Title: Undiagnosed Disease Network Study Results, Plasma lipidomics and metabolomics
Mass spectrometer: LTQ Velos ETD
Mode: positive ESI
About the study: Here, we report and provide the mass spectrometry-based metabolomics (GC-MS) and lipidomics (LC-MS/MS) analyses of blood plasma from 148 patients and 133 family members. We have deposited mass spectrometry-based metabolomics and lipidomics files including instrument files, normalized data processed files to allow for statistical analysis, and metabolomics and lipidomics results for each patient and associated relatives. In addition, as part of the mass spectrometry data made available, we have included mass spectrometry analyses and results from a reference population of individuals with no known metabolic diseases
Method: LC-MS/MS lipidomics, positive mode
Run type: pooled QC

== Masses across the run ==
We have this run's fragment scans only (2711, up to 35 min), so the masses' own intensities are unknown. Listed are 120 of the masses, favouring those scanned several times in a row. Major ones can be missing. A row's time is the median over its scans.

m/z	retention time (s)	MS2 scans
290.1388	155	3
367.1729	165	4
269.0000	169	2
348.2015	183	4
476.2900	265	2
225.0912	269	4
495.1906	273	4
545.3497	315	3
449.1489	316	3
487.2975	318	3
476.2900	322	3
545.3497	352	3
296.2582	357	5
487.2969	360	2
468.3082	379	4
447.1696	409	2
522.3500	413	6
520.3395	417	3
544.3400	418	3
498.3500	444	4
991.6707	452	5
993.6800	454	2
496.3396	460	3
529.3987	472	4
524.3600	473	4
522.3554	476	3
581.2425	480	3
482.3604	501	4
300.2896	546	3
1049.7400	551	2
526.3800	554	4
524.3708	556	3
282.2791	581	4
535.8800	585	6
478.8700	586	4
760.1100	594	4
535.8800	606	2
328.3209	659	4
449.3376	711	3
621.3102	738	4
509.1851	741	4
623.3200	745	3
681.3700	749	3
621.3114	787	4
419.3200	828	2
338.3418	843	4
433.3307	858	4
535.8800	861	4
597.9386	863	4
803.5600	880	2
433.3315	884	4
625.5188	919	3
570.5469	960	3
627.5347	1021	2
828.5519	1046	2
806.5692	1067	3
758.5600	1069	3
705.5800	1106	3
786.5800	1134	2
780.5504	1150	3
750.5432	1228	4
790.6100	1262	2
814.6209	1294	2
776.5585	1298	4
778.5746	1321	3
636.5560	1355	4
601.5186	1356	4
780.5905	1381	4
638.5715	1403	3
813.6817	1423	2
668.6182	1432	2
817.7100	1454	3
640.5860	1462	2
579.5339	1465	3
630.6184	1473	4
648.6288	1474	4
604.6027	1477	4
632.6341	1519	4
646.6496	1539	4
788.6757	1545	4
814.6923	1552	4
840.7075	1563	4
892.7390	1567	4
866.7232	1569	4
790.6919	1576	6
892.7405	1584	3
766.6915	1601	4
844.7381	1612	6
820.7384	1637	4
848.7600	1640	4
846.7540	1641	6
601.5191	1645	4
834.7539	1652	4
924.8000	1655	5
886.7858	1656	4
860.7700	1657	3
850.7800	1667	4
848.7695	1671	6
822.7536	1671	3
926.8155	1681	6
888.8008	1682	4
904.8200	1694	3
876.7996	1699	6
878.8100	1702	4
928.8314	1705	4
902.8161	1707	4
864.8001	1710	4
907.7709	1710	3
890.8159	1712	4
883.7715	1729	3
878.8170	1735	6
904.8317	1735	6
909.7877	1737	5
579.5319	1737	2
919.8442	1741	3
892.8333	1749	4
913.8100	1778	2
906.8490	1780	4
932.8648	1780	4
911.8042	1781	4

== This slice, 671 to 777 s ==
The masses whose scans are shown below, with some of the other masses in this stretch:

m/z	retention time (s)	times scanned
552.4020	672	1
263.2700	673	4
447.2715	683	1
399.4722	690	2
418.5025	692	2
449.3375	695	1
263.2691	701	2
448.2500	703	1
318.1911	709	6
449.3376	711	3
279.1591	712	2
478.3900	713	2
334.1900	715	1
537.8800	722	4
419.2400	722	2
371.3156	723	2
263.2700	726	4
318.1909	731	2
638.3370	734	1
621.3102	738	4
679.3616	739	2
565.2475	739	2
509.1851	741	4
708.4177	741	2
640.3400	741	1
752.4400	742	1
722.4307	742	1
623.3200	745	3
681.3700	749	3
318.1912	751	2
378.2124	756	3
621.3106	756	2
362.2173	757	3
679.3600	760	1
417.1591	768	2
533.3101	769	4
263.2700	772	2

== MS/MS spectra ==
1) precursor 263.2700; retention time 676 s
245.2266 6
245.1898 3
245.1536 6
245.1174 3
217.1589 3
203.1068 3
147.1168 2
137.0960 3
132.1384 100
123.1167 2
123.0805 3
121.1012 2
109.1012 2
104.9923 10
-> Tentative composition C14H35N2O2+.
Annotated peaks:
132.1384 C7H18NO+

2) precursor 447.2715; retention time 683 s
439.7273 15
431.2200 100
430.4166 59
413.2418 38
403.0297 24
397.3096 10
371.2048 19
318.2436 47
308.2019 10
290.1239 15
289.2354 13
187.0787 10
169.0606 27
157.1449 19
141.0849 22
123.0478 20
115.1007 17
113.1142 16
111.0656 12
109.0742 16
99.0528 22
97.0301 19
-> Low-mass fragments fit 169.0606 C7H9N2O3+, 157.1449 C7H17N4+.

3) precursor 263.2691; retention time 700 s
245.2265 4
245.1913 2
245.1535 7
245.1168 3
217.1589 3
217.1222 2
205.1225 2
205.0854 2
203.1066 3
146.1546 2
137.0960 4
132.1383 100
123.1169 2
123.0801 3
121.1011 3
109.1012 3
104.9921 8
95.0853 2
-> Tentative composition C14H35N2O2+.
Annotated peaks:
132.1383 C7H18NO+

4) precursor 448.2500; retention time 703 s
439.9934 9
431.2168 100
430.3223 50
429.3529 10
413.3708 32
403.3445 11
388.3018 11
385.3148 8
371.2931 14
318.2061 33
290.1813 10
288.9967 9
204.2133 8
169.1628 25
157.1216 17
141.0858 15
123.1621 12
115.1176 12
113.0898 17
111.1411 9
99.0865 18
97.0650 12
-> Low-mass fragments fit 97.0650 C6H9O+.

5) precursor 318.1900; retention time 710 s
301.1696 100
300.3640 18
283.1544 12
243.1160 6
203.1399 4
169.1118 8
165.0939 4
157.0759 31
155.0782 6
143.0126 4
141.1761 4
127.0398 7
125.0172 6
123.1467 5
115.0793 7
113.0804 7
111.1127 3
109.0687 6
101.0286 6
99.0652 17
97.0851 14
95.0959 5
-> Tentative composition C15H28NO6+. This scan alone may not settle the call. Much of the strong signal is not assigned to this ion.

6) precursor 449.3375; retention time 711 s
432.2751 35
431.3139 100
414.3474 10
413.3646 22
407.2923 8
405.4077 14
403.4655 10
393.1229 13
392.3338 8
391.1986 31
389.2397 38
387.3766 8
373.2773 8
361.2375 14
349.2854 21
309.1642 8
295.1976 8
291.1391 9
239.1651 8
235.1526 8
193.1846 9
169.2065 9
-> Tentative composition C26H45N2O4+. This scan alone may not settle the call.

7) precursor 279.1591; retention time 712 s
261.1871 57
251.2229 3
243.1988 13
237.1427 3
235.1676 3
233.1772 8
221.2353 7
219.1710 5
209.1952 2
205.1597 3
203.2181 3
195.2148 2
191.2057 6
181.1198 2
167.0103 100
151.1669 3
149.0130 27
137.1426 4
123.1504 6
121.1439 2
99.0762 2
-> Composition C16H23O4+; not identified further. This scan alone may not settle the call. Much of the strong signal is not assigned to this ion.

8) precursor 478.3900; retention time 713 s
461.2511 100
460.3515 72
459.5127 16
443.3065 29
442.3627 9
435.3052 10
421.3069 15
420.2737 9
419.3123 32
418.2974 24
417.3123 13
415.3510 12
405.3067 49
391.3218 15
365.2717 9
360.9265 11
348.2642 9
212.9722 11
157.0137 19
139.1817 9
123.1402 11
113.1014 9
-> Tentative composition C29H52NO4+. This scan alone may not settle the call.

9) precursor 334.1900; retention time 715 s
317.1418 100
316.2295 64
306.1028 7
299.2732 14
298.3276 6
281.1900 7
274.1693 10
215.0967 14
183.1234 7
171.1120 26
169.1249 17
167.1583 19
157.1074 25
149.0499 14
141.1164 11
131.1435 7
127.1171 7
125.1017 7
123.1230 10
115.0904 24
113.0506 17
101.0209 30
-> Precursor loses C2H4O2 to 274.1693. Low-mass fragments fit 131.1435 C8H19O+.

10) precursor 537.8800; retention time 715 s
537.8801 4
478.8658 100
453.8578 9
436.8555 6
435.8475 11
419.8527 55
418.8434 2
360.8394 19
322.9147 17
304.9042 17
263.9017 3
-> Likely inorganic or metal-containing ion.

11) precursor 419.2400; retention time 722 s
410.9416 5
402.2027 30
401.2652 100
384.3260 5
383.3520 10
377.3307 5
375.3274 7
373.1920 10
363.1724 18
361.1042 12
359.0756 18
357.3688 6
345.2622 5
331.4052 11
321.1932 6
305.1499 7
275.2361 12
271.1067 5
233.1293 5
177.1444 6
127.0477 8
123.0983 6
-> Tentative composition C22H36NaO6+. This scan alone may not settle the call.

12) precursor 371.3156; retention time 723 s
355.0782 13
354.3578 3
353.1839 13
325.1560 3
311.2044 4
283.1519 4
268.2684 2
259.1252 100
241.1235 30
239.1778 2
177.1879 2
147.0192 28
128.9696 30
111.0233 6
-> Composition C22H43O4+; not identified further. This scan alone may not settle the call. Much of the strong signal is not assigned to this ion.

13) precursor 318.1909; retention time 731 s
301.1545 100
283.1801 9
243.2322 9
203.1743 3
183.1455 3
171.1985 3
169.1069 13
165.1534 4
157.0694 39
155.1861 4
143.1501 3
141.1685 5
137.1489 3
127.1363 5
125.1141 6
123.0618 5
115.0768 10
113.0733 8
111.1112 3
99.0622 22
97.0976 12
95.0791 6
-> Composition C15H28NO6+; not identified further. This scan alone may not settle the call.

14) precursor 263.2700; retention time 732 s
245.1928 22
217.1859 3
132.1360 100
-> Tentative composition C14H35N2O2+. This scan alone may not settle the call. Much of the strong signal is not assigned to this ion.

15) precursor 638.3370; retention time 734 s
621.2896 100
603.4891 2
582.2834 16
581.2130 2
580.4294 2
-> Tentative composition C33H54NO7P2+. This ion alone may not settle the call. Much of the strong signal is not assigned to this ion.

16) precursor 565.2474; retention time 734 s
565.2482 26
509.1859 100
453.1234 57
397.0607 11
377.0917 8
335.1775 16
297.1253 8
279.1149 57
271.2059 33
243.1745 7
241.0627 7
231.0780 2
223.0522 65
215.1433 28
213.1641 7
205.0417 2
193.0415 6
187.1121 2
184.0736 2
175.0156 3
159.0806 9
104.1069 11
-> Tentative composition C29H43O7P2+.
Annotated peaks:
565.2482 C29H43O7P2+ (precursor)
509.1859 C25H35O7P2+ (loss of C4H8)
453.1234 C21H27O7P2+
397.0607 C17H19O7P2+
377.0917 C15H23O7P2+
335.1775 C19H28O3P+
297.1253 C15H22O4P+
279.1149 C15H20O3P+
271.2059 C19H27O+
243.1745 C17H23O+
241.0627 C11H14O4P+
223.0522 C11H12O3P+
215.1433 C15H19O+
213.1641 C16H21+
159.0806 C11H11O+

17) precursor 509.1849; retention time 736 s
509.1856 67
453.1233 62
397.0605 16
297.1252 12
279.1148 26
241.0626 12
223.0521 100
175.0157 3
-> Likely metal adduct ion.

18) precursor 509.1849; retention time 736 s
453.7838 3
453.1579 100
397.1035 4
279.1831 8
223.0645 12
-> Tentative formulas, best first: C26H29N4O5S+, score 0.11.

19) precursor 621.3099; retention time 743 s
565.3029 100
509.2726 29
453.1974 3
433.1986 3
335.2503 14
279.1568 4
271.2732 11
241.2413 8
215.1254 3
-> Composition C33H51O7P2+; not identified further. This scan alone may not settle the call. Much of the strong signal is not assigned to this ion.

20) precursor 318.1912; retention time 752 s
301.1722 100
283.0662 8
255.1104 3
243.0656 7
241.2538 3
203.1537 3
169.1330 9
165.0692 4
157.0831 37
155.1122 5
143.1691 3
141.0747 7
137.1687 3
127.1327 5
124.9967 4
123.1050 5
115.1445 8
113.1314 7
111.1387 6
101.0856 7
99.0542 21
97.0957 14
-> Composition C15H28NO6+; not identified further. This scan alone may not settle the call. Much of the strong signal is not assigned to this ion.

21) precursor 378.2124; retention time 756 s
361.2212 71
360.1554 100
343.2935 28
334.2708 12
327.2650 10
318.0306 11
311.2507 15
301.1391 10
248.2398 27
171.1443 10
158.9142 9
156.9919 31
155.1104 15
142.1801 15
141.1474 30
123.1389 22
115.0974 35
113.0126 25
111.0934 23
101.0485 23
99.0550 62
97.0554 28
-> Tentative composition C17H32NO8+. This scan alone may not settle the call. Much of the strong signal is not assigned to this ion.

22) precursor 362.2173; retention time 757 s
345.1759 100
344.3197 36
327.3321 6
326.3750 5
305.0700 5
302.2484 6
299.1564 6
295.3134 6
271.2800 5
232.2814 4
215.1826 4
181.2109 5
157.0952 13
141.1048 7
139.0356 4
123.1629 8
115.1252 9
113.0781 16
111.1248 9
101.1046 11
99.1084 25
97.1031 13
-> Composition C17H32NO7+; not identified further. This scan alone may not settle the call.

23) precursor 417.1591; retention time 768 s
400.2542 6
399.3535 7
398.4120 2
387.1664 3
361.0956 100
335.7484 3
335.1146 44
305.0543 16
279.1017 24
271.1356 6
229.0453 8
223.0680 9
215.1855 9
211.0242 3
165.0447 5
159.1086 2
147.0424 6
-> Tentatively CC(C)(C)c1ccc(OP2OCC3(COP(O)OC3)CO2)c(C(C)(C)C)c1 (C19H30O6P2, [M+H]+). This scan alone may not settle the call.
Candidates for C19H30O6P2 [M+H]+, with the chance of each:
CC(C)(C)c1ccc(OP2OCC3(COP(O)OC3)CO2)c(C(C)(C)C)c1, p=53%
something else, p=47%
Annotated peaks:
361.0956 C15H23O6P2+ (loss of C4H8)
279.1017 C18H15O3+

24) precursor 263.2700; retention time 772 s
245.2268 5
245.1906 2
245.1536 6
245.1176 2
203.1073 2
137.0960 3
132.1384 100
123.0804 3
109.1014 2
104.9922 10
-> Tentative composition C14H35N2O2+.
Annotated peaks:
132.1384 C7H18NO+

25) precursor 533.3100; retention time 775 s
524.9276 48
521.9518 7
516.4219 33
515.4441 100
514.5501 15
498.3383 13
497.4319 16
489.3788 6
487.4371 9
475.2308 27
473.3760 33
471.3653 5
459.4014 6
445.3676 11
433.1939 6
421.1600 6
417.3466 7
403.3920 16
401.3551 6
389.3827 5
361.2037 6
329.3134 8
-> Tentative composition C30H45O8+. This scan alone may not settle the call.

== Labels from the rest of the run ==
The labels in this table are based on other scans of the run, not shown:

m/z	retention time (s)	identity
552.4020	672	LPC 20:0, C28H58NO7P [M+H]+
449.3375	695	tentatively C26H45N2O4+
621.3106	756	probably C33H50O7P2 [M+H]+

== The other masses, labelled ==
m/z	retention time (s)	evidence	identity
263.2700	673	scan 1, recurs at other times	tentatively C14H35N2O2+ (perhaps background, or a peak's tail)
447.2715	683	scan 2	not assigned
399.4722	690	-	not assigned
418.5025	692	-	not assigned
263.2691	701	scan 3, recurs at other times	tentatively C14H35N2O2+ (perhaps background, or a peak's tail)
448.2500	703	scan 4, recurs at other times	not assigned (perhaps background, or a peak's tail)
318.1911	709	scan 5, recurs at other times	tentatively C15H28NO6+ (the spectrum may be mixed) (perhaps background, or a peak's tail)
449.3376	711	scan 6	tentatively C26H45N2O4+
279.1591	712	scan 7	probably C16H23O4+ (the spectrum may be mixed)
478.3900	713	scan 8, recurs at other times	tentatively C29H52NO4+ (perhaps background, or a peak's tail)
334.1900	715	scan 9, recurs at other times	not assigned (perhaps background, or a peak's tail)
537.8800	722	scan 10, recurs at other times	probably an inorganic or metal-containing ion (perhaps background, or a peak's tail)
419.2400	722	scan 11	tentatively C22H36NaO6+
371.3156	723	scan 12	probably C22H43O4+ (the spectrum may be mixed)
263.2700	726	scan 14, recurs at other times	tentatively C14H35N2O2+ (the spectrum may be mixed) (perhaps background, or a peak's tail)
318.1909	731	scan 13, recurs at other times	probably C15H28NO6+ (perhaps background, or a peak's tail)
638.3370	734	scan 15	tentatively C33H54NO7P2+ (the spectrum may be mixed)
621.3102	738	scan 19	probably C33H51O7P2+ (the spectrum may be mixed)
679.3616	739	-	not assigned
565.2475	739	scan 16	tentatively C29H43O7P2+
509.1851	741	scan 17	probably a metal adduct ion
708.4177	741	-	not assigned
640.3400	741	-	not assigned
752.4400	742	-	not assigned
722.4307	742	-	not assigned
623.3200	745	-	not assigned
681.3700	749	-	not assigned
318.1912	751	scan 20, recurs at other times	probably C15H28NO6+ (the spectrum may be mixed) (perhaps background, or a peak's tail)
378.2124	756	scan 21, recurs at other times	tentatively C17H32NO8+ (the spectrum may be mixed) (perhaps background, or a peak's tail)
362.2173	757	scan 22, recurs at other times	probably C17H32NO7+ (perhaps background, or a peak's tail)
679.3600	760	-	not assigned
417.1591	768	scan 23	tentatively CC(C)(C)c1ccc(OP2OCC3(COP(O)OC3)CO2)c(C(C)(C)C)c1, C19H30O6P2 [M+H]+, usually a lab contaminant
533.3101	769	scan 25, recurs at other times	tentatively C30H45O8+ (perhaps background, or a peak's tail)
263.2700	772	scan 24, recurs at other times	tentatively C14H35N2O2+ (perhaps background, or a peak's tail)